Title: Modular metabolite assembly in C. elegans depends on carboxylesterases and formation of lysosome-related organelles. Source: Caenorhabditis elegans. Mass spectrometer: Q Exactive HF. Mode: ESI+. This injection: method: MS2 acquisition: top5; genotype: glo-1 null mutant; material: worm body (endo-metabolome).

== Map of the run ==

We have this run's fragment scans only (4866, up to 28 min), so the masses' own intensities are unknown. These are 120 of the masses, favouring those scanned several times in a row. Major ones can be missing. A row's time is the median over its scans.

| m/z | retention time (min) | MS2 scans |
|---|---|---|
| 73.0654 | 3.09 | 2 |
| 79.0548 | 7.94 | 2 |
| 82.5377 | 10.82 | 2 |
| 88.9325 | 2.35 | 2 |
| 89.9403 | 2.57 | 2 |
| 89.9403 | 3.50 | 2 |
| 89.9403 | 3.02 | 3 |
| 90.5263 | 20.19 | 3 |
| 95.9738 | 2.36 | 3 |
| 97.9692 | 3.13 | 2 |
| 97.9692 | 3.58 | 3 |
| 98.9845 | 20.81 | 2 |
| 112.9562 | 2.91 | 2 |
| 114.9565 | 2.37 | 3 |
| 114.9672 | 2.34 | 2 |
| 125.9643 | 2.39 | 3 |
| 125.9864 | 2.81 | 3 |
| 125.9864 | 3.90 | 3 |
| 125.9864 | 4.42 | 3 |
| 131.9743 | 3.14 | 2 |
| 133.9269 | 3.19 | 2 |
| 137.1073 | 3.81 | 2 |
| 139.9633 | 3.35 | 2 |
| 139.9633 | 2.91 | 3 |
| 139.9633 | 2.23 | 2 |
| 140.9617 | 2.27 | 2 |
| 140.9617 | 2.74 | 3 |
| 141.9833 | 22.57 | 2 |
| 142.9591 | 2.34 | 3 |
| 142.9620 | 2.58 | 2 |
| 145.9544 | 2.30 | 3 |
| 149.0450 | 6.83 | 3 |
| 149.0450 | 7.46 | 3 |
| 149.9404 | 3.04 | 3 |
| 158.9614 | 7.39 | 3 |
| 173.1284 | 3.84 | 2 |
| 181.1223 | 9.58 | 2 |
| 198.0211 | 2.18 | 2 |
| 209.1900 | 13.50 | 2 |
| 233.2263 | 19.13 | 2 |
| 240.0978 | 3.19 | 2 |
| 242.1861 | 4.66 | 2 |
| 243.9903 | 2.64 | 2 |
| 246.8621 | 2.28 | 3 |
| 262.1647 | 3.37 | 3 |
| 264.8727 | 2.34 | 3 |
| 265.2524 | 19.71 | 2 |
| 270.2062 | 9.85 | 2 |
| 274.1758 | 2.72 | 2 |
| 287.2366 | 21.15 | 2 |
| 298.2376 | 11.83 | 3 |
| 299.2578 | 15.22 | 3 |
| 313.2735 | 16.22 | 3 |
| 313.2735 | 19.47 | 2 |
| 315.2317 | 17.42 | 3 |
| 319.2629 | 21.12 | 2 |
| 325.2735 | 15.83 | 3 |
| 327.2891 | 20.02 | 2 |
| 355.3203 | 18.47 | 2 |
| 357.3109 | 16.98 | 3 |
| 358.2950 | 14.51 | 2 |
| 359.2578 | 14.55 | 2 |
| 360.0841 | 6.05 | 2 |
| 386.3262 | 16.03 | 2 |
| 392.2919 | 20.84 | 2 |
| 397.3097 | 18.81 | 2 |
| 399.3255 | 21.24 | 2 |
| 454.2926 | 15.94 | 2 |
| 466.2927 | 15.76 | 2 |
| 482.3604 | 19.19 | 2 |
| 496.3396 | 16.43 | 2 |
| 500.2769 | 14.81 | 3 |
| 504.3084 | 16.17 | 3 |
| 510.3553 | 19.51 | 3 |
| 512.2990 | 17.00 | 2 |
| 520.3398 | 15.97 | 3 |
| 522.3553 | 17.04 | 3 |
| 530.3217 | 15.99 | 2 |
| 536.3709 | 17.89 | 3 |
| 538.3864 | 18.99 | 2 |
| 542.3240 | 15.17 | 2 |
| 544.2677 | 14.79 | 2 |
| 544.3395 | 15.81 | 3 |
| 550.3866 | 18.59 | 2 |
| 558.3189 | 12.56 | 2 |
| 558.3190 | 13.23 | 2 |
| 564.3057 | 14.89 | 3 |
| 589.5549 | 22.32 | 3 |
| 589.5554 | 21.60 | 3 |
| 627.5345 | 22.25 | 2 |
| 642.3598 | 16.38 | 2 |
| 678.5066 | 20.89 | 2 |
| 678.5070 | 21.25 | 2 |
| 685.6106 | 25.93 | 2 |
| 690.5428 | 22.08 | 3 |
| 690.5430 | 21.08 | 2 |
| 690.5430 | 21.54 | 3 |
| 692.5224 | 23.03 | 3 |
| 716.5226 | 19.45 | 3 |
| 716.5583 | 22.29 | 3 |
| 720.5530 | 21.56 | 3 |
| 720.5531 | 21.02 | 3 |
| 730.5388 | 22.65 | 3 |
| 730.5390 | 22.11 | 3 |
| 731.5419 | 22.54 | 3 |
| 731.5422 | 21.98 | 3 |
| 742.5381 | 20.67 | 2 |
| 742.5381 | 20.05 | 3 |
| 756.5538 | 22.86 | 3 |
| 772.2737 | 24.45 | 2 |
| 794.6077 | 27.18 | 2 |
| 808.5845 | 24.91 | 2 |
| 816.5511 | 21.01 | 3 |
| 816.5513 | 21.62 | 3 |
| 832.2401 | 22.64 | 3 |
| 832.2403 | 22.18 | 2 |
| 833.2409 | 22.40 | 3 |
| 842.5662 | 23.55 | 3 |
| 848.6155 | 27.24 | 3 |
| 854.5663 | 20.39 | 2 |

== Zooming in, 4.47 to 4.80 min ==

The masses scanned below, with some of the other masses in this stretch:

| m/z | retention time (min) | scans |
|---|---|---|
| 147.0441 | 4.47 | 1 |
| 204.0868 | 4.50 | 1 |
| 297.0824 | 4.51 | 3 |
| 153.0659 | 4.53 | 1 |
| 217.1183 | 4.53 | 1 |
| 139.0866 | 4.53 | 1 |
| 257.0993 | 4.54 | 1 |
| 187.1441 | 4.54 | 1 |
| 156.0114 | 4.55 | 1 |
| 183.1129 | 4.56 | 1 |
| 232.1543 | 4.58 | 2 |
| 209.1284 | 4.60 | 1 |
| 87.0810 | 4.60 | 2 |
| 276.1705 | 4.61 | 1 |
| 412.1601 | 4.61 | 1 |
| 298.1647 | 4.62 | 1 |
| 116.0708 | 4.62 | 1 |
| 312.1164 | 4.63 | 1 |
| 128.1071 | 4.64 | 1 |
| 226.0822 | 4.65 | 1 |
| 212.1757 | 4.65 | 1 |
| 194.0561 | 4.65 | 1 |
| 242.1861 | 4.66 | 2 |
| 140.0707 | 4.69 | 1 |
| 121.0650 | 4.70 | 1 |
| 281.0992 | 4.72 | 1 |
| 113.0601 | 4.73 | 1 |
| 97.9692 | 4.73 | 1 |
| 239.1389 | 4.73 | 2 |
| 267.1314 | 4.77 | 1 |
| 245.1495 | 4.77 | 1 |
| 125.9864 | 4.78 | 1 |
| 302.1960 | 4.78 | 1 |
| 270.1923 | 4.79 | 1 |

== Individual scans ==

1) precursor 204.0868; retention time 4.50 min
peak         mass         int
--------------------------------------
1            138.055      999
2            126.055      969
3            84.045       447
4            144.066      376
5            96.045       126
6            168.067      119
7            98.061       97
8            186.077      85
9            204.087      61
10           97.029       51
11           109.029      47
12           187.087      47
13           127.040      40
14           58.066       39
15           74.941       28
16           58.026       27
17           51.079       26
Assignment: Neutral formula C8H15NO6 ([M+H-H2O]+); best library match N-acetylglucosamine, SMILES CC(=O)NC1C(O)OC(CO)C(O)C1O. No standard was run, so an isomer is possible.
Annotated peaks:
- 204.087 C8H14NO5+ precursor
- 186.077 C8H12NO4+
- 168.067 C8H10NO3+
- 144.066 C6H10NO3+
- 138.055 C7H8NO2+
- 127.040 C6H7O3+
- 126.055 C6H8NO2+
- 109.029 C6H5O2+
- 98.061 C5H8NO+
- 97.029 C5H5O2+
- 96.045 C5H6NO+
- 84.045 C4H6NO+

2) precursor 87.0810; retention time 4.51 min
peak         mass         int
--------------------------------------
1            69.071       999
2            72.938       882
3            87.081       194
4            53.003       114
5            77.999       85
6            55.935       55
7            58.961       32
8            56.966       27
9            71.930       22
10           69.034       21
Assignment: Ion formula C5H11O+; adduct and structure open. Estimated probability 0.92.
Annotated peaks:
- 87.081 C5H11O+ precursor
- 69.071 C5H9+
Ranked candidates for C5H10O [M+H]+:
- Cyclopentanol, OC1CCCC1 0.18
- 2-methyl-3-buten-2-ol, C=CC(C)(C)O 0.05
- 2-Methyltetrahydrofuran, CC1CCCO1 0.05
- 3-Methyl-3-buten-2-ol, (R)-, C=C(C)C(C)O 0.03
- something else 0.69

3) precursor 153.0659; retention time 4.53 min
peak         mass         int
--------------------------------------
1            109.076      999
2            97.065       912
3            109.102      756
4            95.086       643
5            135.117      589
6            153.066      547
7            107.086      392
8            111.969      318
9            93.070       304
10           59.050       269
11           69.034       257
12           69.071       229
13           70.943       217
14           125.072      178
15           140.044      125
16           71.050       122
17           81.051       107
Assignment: C7H9N2O2+; most likely C7H8N2O2 as [M+H]+. No structure assigned.

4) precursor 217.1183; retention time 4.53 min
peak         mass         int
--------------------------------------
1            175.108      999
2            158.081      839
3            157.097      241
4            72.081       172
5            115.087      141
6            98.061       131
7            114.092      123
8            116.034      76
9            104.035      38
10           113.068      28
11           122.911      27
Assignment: C9H17N2O4+; most likely C9H16N2O4 as [M+H]+. No structure assigned. Estimated probability 0.97.
Annotated peaks:
- 175.108 C7H15N2O3+
- 158.081 C7H12NO3+
- 157.097 C7H13N2O2+
- 116.034 C4H6NO3+
- 115.087 C5H11N2O+
- 114.092 C6H12NO+
- 98.061 C5H8NO+
- 72.081 C4H10N+

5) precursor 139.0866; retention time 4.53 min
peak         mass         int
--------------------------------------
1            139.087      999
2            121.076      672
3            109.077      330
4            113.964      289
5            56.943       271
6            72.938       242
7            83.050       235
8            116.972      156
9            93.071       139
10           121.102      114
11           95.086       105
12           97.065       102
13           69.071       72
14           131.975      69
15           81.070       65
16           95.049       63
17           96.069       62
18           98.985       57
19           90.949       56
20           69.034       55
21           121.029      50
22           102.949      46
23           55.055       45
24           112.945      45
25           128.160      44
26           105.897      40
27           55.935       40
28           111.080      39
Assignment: C7H11N2O+; most likely C7H10N2O as [M+H]+. No structure assigned. Estimated probability 0.83.
Annotated peaks:
- 139.087 C7H11N2O+ precursor
- 121.076 C7H9N2+
- 109.077 C6H9N2+
- 97.065 C6H9O+
- 95.049 C6H7O+
- 83.050 C5H7O+
- 81.070 C6H9+
- 69.071 C5H9+
- 69.034 C4H5O+
- 55.055 C4H7+

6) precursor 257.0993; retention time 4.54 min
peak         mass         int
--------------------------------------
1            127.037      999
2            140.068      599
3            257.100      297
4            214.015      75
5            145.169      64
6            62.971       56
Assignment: Ion formula probably C10H18NaO6+. Estimated probability 0.59.
Annotated peaks:
- 257.100 C10H18NaO6+ precursor
- 127.037 C4H8NaO3+

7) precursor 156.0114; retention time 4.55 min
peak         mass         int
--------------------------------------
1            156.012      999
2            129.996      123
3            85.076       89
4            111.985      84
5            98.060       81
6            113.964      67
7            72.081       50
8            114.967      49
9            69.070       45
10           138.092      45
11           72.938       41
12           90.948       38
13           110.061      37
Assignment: Ion formula C6H6NO2S+; adduct and structure open. This scan alone may not settle the call.

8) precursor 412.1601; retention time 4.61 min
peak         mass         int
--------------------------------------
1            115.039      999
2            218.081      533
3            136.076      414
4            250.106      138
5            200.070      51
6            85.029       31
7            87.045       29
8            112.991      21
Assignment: Ion formula probably C19H26NO9+. Estimated probability 0.88.
Annotated peaks:
- 218.081 C12H12NO3+
- 200.070 C12H10NO2+
- 136.076 C8H10NO+
- 115.039 C5H7O3+

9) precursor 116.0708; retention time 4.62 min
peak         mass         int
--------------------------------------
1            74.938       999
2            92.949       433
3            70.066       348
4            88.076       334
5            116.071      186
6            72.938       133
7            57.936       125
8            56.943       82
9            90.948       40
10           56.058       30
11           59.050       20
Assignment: Ion formula probably C5H10NO2+. May be an in-source fragment. Much of the strong signal is not assigned to this ion.

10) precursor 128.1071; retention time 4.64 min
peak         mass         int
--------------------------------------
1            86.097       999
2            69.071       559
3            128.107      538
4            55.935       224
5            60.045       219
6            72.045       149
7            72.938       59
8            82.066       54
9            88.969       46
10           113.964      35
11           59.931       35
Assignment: Ion formula C7H14NO+; adduct and structure open. Estimated probability 1.00.
Annotated peaks:
- 128.107 C7H14NO+ precursor
- 86.097 C5H12N+
- 82.066 C5H8N+
- 72.045 C3H6NO+
- 69.071 C5H9+
- 60.045 C2H6NO+

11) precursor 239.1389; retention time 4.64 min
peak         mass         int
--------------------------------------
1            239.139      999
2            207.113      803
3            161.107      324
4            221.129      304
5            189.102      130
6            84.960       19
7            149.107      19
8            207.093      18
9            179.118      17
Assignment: C12H19N2O3+; most likely C12H18N2O3 as [M+H]+. No structure assigned. Estimated probability 0.90.
Annotated peaks:
- 239.139 C12H19N2O3+ precursor
- 221.129 C12H17N2O2+
- 207.113 C11H15N2O2+
- 161.107 C10H13N2+

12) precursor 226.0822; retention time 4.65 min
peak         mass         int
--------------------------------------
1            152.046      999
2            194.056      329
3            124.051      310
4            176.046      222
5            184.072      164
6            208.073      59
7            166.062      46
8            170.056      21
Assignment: C9H12N3O4+; most likely C9H11N3O4 as [M+H]+. No structure assigned. Estimated probability 0.98.
Annotated peaks:
- 208.073 C9H10N3O3+
- 194.056 C8H8N3O3+
- 176.046 C8H6N3O2+
- 166.062 C7H8N3O2+
- 152.046 C6H6N3O2+
- 124.051 C5H6N3O+

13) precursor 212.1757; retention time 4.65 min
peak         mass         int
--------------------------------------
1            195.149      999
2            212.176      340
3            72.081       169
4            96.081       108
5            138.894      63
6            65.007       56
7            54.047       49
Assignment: C11H22N3O+; most likely C11H21N3O as [M+H]+. No structure assigned. Estimated probability 0.98.
Annotated peaks:
- 212.176 C11H22N3O+ precursor
- 195.149 C11H19N2O+
- 96.081 C6H10N+
- 72.081 C4H10N+

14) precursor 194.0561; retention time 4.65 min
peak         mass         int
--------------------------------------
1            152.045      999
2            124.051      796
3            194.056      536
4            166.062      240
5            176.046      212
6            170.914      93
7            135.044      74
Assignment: Ion formula C8H8N3O3+; adduct and structure open. Estimated probability 0.99.
Annotated peaks:
- 194.056 C8H8N3O3+ precursor
- 176.046 C8H6N3O2+
- 166.062 C7H8N3O2+
- 152.045 C6H6N3O2+
- 124.051 C5H6N3O+

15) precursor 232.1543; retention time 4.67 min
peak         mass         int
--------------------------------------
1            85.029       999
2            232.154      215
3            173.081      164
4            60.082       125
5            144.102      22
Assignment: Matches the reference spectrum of CAR 4:0: C11H22NO4, ion [M]+.
Annotated peaks:
- 232.154 C11H22NO4+ precursor
- 173.081 C8H13O4+
- 144.102 C7H14NO2+
- 85.029 C4H5O2+
- 60.082 C3H10N+

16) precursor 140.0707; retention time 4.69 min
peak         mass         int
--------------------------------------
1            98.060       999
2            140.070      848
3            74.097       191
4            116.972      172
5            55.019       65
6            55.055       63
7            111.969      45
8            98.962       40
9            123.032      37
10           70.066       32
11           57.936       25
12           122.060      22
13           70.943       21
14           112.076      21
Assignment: Ion formula C7H10NO2+; adduct and structure open. Estimated probability 0.96.
Annotated peaks:
- 140.070 C7H10NO2+ precursor
- 98.060 C5H8NO+
- 55.055 C4H7+
- 55.019 C3H3O+
Ranked candidates for C7H11NO3 [M+H-H2O]+:
- 2-oxo-1-pyrrolidinepropionate, O=C(O)CCN1CCCC1=O 0.44
- something else 0.56

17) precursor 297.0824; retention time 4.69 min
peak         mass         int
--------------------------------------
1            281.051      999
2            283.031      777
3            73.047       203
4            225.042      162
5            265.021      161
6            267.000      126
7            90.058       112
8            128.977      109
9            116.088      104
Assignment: Reads as iron adduct ion (FeC10H25O4S+). Estimated probability 0.68.

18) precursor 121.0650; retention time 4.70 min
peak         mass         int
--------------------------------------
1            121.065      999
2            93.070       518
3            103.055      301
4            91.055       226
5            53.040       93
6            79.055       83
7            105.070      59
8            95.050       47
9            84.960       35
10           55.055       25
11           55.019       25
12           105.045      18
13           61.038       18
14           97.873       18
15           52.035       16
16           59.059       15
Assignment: Ion formula C8H9O+; adduct and structure open. Estimated probability 1.00. Class: Benzene and substituted derivatives.
Annotated peaks:
- 121.065 C8H9O+ precursor
- 103.055 C8H7+
- 95.050 C6H7O+
- 93.070 C7H9+
- 91.055 C7H7+
- 79.055 C6H7+
- 55.055 C4H7+
- 55.019 C3H3O+
- 53.040 C4H5+

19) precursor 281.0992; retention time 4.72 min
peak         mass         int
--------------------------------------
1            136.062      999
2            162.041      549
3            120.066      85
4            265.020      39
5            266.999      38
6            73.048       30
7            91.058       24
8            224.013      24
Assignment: C10H13N6O4+; most likely C10H12N6O4 as [M+H]+. No structure assigned. Estimated probability 0.99.
Annotated peaks:
- 162.041 C6H4N5O+
- 120.066 C4H10NO3+
Ranked candidates for C10H12N6O4 [M+H]+:
- 3-hydroxy-2-(7H-purin-6-ylcarbamoylamino)butanoic acid, CC(O)C(NC(=O)Nc1ncnc2nc[nH]c12)C(=O)O 0.44
- something else 0.56

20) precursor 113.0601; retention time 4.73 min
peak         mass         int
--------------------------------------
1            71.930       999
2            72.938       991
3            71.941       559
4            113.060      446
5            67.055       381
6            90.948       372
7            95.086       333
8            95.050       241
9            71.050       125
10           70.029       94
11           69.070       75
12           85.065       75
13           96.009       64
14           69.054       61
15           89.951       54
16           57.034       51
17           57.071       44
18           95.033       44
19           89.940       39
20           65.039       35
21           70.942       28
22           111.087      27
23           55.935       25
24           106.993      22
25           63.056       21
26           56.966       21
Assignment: C6H9O2+; most likely C6H8O2 as [M+H]+. No structure assigned. Much of the strong signal is not assigned to this ion.

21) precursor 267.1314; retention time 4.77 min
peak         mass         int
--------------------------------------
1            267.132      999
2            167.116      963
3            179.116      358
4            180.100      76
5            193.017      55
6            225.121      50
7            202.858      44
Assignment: Ion formula C11H20N2NaO4+; adduct and structure open. Estimated probability 0.94.
Annotated peaks:
- 267.132 C11H20N2NaO4+ precursor
- 225.121 C9H18N2NaO3+
- 180.100 C8H15NNaO2+
- 179.116 C8H16N2NaO+
- 167.116 C7H16N2NaO+

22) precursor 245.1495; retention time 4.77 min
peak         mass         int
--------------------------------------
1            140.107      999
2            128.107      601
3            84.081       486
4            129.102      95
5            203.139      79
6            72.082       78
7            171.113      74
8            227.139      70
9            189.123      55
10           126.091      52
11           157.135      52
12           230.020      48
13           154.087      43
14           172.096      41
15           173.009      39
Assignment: C11H21N2O4+; most likely C11H20N2O4 as [M+H]+. No structure assigned. Estimated probability 0.94.
Annotated peaks:
- 227.139 C11H19N2O3+
- 203.139 C9H19N2O3+
- 171.113 C8H15N2O2+
- 157.135 C8H17N2O+
- 154.087 C8H12NO2+
- 140.107 C8H14NO+
- 129.102 C6H13N2O+
- 128.107 C7H14NO+
- 126.091 C7H12NO+
- 84.081 C5H10N+
- 72.082 C4H10N+
Ranked candidates for C11H20N2O4 [M+H]+:
- 2-acetamido-6-(propanoylamino)hexanoic acid, CCC(=O)NCCCCC(NC(C)=O)C(=O)O (in silico) 0.22
- something else 0.78

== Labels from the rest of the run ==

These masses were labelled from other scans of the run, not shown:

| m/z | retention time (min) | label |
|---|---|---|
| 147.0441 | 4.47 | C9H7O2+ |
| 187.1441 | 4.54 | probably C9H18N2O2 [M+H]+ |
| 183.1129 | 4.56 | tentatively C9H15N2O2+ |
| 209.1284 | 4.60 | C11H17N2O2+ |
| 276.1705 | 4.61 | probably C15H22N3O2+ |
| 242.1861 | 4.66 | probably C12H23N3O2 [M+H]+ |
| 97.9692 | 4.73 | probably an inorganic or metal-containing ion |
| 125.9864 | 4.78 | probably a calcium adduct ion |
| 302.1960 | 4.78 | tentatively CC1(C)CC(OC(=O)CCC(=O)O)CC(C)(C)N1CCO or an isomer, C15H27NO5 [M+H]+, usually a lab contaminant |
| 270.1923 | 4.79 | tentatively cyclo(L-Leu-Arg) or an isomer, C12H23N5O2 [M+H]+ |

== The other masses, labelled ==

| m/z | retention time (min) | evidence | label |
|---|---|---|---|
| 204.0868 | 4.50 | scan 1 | putatively N-acetylglucosamine, C8H15NO6 [M+H-H2O]+ |
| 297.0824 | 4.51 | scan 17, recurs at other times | probably an iron adduct ion (perhaps background, or a peak's tail) |
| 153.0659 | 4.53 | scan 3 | probably C7H8N2O2 [M+H]+ |
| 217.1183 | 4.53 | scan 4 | probably C9H16N2O4 [M+H]+ |
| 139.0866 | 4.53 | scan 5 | probably C7H10N2O [M+H]+ |
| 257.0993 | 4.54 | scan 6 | tentatively C10H18NaO6+ |
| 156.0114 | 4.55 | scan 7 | probably C6H6NO2S+ |
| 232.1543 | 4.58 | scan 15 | putatively CAR 4:0, C11H22NO4 [M]+ |
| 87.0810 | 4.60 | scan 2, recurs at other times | C5H11O+ (perhaps background, or a peak's tail) |
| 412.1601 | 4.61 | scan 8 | tentatively C19H26NO9+ |
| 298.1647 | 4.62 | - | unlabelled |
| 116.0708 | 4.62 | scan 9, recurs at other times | tentatively C5H10NO2+ (the spectrum may be mixed) (perhaps background, or a peak's tail) |
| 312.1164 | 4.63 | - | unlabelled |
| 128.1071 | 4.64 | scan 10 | C7H14NO+ |
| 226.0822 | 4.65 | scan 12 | probably C9H11N3O4 [M+H]+ |
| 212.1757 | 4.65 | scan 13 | probably C11H21N3O [M+H]+ |
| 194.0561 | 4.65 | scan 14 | C8H8N3O3+ |
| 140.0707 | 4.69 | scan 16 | C7H10NO2+ |
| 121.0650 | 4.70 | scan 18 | C8H9O+ |
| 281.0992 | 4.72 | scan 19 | probably C10H12N6O4 [M+H]+ |
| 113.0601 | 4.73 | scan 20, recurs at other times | probably C6H8O2 [M+H]+ (the spectrum may be mixed) (perhaps background, or a peak's tail) |
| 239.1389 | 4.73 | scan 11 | probably C12H18N2O3 [M+H]+ |
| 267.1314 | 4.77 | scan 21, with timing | probably [M+Na]+ of the molecule that gives 245.1495 (C11H20N2O4) |
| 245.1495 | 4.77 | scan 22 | probably C11H20N2O4 [M+H]+ |

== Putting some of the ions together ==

- At 4.77 min, 2 masses probably come from one molecule, C11H20N2O4: 245.1495 [M+H]+ and 267.1314 [M+Na]+.